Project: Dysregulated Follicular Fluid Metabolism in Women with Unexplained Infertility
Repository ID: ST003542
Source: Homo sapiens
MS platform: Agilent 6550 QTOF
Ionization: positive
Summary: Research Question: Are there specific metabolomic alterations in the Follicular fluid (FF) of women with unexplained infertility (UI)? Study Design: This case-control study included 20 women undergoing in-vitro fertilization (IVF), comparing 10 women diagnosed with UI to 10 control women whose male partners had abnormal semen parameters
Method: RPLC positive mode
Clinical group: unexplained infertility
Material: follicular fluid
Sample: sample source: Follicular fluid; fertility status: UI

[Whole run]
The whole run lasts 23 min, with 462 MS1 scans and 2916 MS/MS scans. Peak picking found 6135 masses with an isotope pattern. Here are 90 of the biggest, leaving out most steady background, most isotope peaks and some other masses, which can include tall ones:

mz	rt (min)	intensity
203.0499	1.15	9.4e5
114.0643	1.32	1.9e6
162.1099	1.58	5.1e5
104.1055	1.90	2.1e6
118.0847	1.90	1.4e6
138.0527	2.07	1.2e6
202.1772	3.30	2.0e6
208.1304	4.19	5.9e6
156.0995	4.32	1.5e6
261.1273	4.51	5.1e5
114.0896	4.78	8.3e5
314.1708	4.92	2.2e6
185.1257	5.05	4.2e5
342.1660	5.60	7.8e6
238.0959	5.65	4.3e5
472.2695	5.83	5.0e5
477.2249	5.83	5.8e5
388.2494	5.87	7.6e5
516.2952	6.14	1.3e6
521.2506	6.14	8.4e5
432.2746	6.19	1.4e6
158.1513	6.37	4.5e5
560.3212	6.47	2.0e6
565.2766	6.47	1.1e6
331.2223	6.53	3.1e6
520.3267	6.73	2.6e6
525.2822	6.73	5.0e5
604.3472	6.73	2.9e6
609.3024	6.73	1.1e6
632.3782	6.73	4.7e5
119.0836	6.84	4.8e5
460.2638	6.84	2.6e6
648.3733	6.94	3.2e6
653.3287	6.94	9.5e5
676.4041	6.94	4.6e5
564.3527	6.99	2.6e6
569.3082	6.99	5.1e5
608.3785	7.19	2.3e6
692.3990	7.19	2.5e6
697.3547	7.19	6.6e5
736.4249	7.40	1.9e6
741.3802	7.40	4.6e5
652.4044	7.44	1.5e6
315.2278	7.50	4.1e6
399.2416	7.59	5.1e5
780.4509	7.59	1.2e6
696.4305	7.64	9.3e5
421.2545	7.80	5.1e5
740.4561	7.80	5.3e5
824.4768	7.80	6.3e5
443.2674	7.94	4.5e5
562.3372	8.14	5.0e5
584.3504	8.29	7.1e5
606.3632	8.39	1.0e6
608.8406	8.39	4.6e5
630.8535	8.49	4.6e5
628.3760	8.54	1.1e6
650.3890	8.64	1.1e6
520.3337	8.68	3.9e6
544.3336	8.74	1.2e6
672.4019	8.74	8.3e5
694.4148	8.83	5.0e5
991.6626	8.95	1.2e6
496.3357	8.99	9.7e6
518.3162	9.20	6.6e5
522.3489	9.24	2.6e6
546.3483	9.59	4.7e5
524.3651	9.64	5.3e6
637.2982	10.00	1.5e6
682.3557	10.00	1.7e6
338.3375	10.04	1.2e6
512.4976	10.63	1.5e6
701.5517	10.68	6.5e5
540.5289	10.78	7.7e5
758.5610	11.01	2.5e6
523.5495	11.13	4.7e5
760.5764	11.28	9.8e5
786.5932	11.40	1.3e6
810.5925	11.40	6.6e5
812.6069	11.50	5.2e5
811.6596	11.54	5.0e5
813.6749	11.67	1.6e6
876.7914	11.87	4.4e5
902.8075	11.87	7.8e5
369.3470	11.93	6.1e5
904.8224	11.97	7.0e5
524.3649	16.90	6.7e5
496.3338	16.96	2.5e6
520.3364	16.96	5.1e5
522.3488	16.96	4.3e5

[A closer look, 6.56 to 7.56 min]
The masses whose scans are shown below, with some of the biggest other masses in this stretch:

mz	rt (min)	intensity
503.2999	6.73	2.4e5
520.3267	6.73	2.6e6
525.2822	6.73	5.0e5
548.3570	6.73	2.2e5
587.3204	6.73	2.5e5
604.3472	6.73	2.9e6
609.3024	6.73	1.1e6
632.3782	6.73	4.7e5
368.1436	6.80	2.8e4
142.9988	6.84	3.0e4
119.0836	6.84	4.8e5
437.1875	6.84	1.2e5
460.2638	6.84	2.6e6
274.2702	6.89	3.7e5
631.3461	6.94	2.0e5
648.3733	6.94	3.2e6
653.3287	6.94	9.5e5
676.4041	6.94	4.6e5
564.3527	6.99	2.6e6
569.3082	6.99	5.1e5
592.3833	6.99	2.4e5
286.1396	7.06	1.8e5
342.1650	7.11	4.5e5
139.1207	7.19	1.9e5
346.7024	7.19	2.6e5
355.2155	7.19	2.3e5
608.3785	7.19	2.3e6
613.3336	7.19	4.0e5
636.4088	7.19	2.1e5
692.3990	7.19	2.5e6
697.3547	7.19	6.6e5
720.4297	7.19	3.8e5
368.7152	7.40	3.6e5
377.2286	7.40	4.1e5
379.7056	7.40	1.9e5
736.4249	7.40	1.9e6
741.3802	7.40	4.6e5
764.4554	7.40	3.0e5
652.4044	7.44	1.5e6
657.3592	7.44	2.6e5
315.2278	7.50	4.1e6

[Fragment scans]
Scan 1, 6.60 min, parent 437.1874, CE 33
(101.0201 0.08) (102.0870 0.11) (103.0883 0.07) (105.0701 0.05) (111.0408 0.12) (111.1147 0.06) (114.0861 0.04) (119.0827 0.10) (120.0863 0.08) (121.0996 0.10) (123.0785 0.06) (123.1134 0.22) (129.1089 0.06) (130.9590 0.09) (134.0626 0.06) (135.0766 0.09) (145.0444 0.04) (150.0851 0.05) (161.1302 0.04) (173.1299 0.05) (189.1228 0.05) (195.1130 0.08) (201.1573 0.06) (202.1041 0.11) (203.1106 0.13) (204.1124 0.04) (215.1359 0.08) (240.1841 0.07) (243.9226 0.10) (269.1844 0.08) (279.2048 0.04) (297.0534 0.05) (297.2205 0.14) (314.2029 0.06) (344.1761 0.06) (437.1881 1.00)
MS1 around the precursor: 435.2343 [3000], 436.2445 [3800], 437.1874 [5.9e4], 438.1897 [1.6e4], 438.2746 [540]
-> By mass alone: 161.1302 C12H17+, 121.0996 C9H13+.

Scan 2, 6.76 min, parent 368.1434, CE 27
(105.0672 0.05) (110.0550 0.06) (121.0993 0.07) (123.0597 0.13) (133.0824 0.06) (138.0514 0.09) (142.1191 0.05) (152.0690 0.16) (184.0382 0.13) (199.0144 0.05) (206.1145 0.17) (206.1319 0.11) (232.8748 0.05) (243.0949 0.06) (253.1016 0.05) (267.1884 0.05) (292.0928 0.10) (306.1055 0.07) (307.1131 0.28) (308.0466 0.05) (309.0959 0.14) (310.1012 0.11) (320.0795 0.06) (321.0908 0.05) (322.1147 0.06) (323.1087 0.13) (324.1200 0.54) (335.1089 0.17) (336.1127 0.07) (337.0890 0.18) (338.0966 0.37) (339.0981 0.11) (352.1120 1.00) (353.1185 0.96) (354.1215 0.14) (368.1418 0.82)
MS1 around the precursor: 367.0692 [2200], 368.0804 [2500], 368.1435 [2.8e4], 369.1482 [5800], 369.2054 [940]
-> Tentative formulas, best first: C17H26N3O2S2+ 0.08. By mass alone: 121.0993 C9H13+.

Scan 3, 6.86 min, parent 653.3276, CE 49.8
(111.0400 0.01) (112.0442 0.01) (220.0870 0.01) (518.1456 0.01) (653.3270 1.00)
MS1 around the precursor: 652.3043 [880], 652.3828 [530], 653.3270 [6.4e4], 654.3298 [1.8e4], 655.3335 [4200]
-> Ion formula probably C28H54NaO15+. Another ion of the same compound would help confirm this.

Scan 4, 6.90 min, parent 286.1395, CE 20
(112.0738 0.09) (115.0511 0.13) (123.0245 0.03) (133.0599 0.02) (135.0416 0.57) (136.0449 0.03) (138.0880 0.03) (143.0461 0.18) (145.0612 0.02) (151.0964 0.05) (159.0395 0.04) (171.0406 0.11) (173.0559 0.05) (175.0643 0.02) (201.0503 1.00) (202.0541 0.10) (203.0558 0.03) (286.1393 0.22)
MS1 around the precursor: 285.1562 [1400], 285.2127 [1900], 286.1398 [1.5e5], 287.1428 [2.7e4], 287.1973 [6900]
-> Ion formula probably C15H21NNaO3+. Another ion of the same compound would help confirm this.
Annotated peaks: 286.1393 precursor; 201.0503 C10H10NaO3+ (C5H11N lost); 173.0559 C9H10NaO2+ (C6H11NO lost); 171.0406 C9H8NaO2+ (C6H13NO lost); 143.0461 C8H8NaO+ (C7H13NO2 lost)

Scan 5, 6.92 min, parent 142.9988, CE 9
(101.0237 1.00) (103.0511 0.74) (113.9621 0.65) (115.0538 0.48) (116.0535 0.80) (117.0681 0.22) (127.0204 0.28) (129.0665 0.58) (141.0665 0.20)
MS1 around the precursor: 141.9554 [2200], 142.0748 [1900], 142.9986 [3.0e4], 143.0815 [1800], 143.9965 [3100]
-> Unassigned.

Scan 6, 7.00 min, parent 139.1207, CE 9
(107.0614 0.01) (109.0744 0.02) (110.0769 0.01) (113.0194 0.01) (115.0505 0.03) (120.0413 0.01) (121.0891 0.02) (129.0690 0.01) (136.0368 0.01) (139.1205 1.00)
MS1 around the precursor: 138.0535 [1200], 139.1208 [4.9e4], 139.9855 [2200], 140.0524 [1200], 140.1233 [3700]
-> By mass alone: 109.0744 C6H9N2+.

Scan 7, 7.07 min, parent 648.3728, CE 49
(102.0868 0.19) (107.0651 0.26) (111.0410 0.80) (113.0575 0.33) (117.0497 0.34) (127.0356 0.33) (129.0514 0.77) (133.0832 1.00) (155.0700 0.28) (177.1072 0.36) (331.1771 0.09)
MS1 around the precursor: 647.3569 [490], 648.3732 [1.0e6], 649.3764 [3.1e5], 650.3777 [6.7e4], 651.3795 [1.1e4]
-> This mass peaks at the same time as that of scan 3, and together they fit one molecule, C28H54O15, as [M+Na]+ there and [M+NH4]+ here. That would make the ion C28H58NO15+.

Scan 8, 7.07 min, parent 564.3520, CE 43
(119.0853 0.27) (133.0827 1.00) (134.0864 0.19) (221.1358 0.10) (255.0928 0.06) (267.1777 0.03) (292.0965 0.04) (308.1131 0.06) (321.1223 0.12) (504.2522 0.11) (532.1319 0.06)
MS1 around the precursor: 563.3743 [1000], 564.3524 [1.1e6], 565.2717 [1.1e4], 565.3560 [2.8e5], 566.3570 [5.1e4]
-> Ion formula probably C24H54NO13+. Much of the strong signal is not assigned to this ion.

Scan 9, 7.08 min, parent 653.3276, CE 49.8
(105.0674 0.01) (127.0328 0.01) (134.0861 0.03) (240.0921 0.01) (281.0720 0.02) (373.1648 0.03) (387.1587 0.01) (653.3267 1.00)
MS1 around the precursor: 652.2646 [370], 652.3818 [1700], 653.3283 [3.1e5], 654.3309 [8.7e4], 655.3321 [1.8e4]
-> Ion formula probably C28H54NaO15+. Another ion of the same compound would help confirm this.

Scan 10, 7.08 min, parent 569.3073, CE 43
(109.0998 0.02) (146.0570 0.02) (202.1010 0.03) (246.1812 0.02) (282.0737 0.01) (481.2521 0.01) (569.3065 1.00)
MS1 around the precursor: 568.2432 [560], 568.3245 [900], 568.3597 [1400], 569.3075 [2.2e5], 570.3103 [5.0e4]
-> Ion formula probably C24H50NaO13+. Another ion of the same compound would help confirm this.
Annotated peaks: 569.3065 precursor; 109.0998 C8H13+

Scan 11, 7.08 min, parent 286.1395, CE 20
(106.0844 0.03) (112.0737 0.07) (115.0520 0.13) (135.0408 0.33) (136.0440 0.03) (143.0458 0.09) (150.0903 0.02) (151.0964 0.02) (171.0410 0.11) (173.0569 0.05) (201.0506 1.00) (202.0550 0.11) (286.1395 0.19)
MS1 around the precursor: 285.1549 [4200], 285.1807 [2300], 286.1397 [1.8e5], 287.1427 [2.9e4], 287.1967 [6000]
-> No annotation.

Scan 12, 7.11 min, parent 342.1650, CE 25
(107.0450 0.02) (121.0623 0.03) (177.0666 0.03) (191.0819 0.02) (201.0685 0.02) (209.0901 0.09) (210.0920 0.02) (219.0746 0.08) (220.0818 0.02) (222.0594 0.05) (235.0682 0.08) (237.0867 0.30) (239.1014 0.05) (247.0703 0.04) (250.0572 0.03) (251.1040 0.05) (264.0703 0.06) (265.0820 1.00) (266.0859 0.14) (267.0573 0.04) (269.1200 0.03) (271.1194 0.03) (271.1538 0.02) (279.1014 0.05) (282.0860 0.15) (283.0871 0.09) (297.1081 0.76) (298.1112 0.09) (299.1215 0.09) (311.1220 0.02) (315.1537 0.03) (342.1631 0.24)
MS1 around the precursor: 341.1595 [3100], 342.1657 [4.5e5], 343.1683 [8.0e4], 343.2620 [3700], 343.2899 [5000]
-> Tentative formulas, best first: C13H29NO7P+ 0.45. Mass differences fit C2H7N to 297.1081.

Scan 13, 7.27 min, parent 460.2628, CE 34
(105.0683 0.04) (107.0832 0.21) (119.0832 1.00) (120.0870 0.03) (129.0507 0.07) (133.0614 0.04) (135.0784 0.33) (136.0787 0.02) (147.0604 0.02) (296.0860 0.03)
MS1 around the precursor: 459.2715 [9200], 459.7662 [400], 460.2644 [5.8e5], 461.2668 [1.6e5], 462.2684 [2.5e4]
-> Ion formula probably C25H35N5NaO2+. A better scan would help confirm this.

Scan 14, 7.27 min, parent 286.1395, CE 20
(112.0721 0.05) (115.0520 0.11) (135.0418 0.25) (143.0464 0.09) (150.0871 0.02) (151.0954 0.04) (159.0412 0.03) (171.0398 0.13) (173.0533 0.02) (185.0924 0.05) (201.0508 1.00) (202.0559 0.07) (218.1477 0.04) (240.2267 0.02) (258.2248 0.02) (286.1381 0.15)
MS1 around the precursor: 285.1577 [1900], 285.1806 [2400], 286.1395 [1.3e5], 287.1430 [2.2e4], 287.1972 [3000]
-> Tentative formulas, best first: C10H25NO6P+ 0.38.

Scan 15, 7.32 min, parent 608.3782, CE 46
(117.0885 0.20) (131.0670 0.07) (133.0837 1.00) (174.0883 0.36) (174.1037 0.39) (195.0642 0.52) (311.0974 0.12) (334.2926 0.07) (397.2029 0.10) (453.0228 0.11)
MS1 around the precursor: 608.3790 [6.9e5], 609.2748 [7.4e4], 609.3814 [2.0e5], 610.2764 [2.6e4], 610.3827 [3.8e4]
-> Ion formula probably C26H58NO14+. A better scan would help confirm this. Much of the strong signal is not assigned to this ion.

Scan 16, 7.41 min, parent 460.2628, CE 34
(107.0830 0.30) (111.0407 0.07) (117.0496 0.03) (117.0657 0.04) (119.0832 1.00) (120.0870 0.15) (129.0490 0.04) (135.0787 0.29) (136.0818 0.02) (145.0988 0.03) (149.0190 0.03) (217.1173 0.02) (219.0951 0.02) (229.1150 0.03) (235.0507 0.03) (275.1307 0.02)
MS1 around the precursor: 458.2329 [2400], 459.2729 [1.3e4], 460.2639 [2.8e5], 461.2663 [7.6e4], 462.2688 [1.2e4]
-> Ion formula probably C25H35N5NaO2+. A better scan would help confirm this.

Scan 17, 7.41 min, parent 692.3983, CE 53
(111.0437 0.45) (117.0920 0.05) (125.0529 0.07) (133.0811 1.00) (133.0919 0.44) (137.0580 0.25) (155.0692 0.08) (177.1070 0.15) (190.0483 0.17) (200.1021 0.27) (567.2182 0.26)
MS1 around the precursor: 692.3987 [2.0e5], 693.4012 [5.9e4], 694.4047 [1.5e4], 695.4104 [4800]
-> By mass alone: 155.0692 C8H11O3+, 111.0437 C6H7O2+.

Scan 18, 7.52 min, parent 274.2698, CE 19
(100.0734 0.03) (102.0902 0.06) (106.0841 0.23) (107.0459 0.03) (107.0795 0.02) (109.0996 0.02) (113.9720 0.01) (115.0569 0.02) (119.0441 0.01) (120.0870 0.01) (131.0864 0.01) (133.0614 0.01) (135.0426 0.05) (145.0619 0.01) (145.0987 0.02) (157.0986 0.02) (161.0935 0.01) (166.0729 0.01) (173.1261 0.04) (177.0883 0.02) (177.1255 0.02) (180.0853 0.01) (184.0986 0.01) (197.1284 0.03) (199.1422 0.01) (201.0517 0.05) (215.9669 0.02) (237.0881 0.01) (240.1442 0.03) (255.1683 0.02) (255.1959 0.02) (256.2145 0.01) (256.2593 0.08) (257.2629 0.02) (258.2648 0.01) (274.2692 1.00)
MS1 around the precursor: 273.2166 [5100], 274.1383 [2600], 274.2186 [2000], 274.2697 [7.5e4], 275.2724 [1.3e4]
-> Mass differences fit H2O to 256.2593.

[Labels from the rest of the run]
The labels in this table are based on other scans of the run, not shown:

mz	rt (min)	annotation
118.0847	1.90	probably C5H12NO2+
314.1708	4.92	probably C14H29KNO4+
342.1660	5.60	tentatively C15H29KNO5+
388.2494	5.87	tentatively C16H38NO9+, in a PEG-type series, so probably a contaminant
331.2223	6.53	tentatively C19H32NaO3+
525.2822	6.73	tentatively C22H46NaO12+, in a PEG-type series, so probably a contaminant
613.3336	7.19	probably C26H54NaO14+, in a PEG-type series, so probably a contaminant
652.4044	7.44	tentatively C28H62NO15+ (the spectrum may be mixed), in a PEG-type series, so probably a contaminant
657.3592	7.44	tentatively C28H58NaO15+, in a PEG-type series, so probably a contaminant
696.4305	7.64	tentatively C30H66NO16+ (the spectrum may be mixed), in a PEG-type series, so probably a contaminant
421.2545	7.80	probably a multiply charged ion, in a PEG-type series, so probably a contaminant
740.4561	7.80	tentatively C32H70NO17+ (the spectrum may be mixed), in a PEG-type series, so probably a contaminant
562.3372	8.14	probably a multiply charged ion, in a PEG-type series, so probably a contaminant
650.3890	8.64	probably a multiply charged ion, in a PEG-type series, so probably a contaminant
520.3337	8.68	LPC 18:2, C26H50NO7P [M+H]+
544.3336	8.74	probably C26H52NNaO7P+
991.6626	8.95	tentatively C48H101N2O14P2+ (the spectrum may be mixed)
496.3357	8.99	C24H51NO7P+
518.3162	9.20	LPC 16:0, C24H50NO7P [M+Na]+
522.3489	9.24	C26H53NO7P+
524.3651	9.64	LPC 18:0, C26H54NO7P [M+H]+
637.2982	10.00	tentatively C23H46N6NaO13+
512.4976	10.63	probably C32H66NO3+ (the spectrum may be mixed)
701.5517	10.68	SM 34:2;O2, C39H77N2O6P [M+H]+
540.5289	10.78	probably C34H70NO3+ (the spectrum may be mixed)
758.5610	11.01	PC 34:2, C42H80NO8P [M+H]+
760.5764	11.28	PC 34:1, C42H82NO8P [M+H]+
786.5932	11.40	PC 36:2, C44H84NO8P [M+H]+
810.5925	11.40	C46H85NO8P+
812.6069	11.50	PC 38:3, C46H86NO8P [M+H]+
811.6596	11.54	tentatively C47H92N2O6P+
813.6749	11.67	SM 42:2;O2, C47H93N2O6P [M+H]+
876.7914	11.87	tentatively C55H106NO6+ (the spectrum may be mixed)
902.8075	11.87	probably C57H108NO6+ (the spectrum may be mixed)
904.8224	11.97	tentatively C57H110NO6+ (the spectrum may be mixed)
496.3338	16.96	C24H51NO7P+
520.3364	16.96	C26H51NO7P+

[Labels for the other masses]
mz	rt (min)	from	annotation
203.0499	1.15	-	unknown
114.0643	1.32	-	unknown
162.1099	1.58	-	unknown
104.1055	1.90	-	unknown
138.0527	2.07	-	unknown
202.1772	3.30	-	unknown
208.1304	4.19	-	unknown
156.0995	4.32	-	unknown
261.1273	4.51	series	likely an ethoxylated polymer, one of a series 44.026 Da apart in neutral mass
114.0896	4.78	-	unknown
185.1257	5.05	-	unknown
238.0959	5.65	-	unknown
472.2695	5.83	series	likely an ethoxylated polymer, one of a series 44.026 Da apart in neutral mass
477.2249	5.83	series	likely an ethoxylated polymer, one of a series 44.026 Da apart in neutral mass
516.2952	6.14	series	likely an ethoxylated polymer, one of a series 44.026 Da apart in neutral mass
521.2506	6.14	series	likely an ethoxylated polymer, one of a series 44.026 Da apart in neutral mass
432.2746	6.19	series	likely an ethoxylated polymer, one of a series 44.026 Da apart in neutral mass
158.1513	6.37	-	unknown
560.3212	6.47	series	likely an ethoxylated polymer, one of a series 44.026 Da apart in neutral mass
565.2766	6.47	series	likely an ethoxylated polymer, one of a series 44.026 Da apart in neutral mass
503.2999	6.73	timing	probably [M+H]+ of the molecule that gives 525.2822 (tentatively C22H46O12), in a PEG-type series, so probably a contaminant
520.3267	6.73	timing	probably [M+NH4]+ of the molecule that gives 525.2822 (tentatively C22H46O12), in a PEG-type series, so probably a contaminant
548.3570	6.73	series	likely an ethoxylated polymer, one of a series 44.026 Da apart in neutral mass
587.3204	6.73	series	likely an ethoxylated polymer, one of a series 44.026 Da apart in neutral mass
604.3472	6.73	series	likely an ethoxylated polymer, one of a series 44.026 Da apart in neutral mass
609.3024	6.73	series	likely an ethoxylated polymer, one of a series 44.026 Da apart in neutral mass
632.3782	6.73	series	likely an ethoxylated polymer, one of a series 44.026 Da apart in neutral mass
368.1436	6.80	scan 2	unknown
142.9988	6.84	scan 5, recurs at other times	unknown (perhaps background, or a peak's tail)
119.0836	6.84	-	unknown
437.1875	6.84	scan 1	unknown
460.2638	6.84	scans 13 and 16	tentatively C25H35N5NaO2+
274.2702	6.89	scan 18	unknown
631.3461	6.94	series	likely an ethoxylated polymer, one of a series 44.026 Da apart in neutral mass
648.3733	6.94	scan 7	tentatively C28H58NO15+ (the spectrum may be mixed), in a PEG-type series, so probably a contaminant
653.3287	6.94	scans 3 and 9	tentatively C28H54NaO15+, in a PEG-type series, so probably a contaminant
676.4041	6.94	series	likely an ethoxylated polymer, one of a series 44.026 Da apart in neutral mass
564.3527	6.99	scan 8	tentatively C24H54NO13+ (the spectrum may be mixed), in a PEG-type series, so probably a contaminant
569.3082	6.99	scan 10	tentatively C24H50NaO13+, in a PEG-type series, so probably a contaminant
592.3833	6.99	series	likely an ethoxylated polymer, one of a series 44.026 Da apart in neutral mass
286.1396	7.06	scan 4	tentatively C15H21NNaO3+
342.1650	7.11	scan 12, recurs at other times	unknown (perhaps background, or a peak's tail)
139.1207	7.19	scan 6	unknown
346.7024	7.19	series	likely an ethoxylated polymer, one of a series 44.026 Da apart in neutral mass
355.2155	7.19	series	likely an ethoxylated polymer, one of a series 44.026 Da apart in neutral mass
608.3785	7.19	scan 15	tentatively C26H58NO14+ (the spectrum may be mixed), in a PEG-type series, so probably a contaminant
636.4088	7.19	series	likely an ethoxylated polymer, one of a series 44.026 Da apart in neutral mass
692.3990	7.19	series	likely an ethoxylated polymer, one of a series 44.026 Da apart in neutral mass
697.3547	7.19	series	likely an ethoxylated polymer, one of a series 44.026 Da apart in neutral mass
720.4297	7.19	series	likely an ethoxylated polymer, one of a series 44.026 Da apart in neutral mass
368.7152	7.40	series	likely an ethoxylated polymer, one of a series 44.026 Da apart in neutral mass
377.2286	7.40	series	likely an ethoxylated polymer, one of a series 44.026 Da apart in neutral mass
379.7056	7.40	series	likely an ethoxylated polymer, one of a series 44.026 Da apart in neutral mass
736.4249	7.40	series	likely an ethoxylated polymer, one of a series 44.026 Da apart in neutral mass
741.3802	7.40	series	likely an ethoxylated polymer, one of a series 44.026 Da apart in neutral mass
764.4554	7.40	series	likely an ethoxylated polymer, one of a series 44.026 Da apart in neutral mass
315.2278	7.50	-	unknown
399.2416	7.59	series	likely an ethoxylated polymer, one of a series 44.026 Da apart in neutral mass
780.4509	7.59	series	likely an ethoxylated polymer, one of a series 44.026 Da apart in neutral mass
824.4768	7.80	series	likely an ethoxylated polymer, one of a series 44.026 Da apart in neutral mass
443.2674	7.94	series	likely an ethoxylated polymer, one of a series 44.026 Da apart in neutral mass
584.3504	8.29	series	likely an ethoxylated polymer, one of a series 44.026 Da apart in neutral mass
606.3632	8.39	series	likely an ethoxylated polymer, one of a series 44.026 Da apart in neutral mass
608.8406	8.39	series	likely an ethoxylated polymer, one of a series 44.026 Da apart in neutral mass
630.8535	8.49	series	likely an ethoxylated polymer, one of a series 44.026 Da apart in neutral mass
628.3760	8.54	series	likely an ethoxylated polymer, one of a series 44.026 Da apart in neutral mass
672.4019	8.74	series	likely an ethoxylated polymer, one of a series 44.026 Da apart in neutral mass
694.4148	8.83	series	likely an ethoxylated polymer, one of a series 44.026 Da apart in neutral mass
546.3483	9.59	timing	probably [M+Na]+ of the molecule that gives 524.3651 (LPC 18:0)
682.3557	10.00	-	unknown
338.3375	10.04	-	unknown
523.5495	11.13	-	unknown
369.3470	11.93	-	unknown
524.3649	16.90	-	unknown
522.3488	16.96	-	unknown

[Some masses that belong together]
- At 6.73 min, 3 masses probably come from one molecule, C22H46O12, in a PEG-type series, so probably a contaminant: 525.2822 [M+Na]+, 503.2999 [M+H]+ and 520.3267 [M+NH4]+.
- At 9.64 min, 2 masses probably come from one molecule, LPC 18:0 (C26H54NO7P): 524.3651 [M+H]+ and 546.3483 [M+Na]+.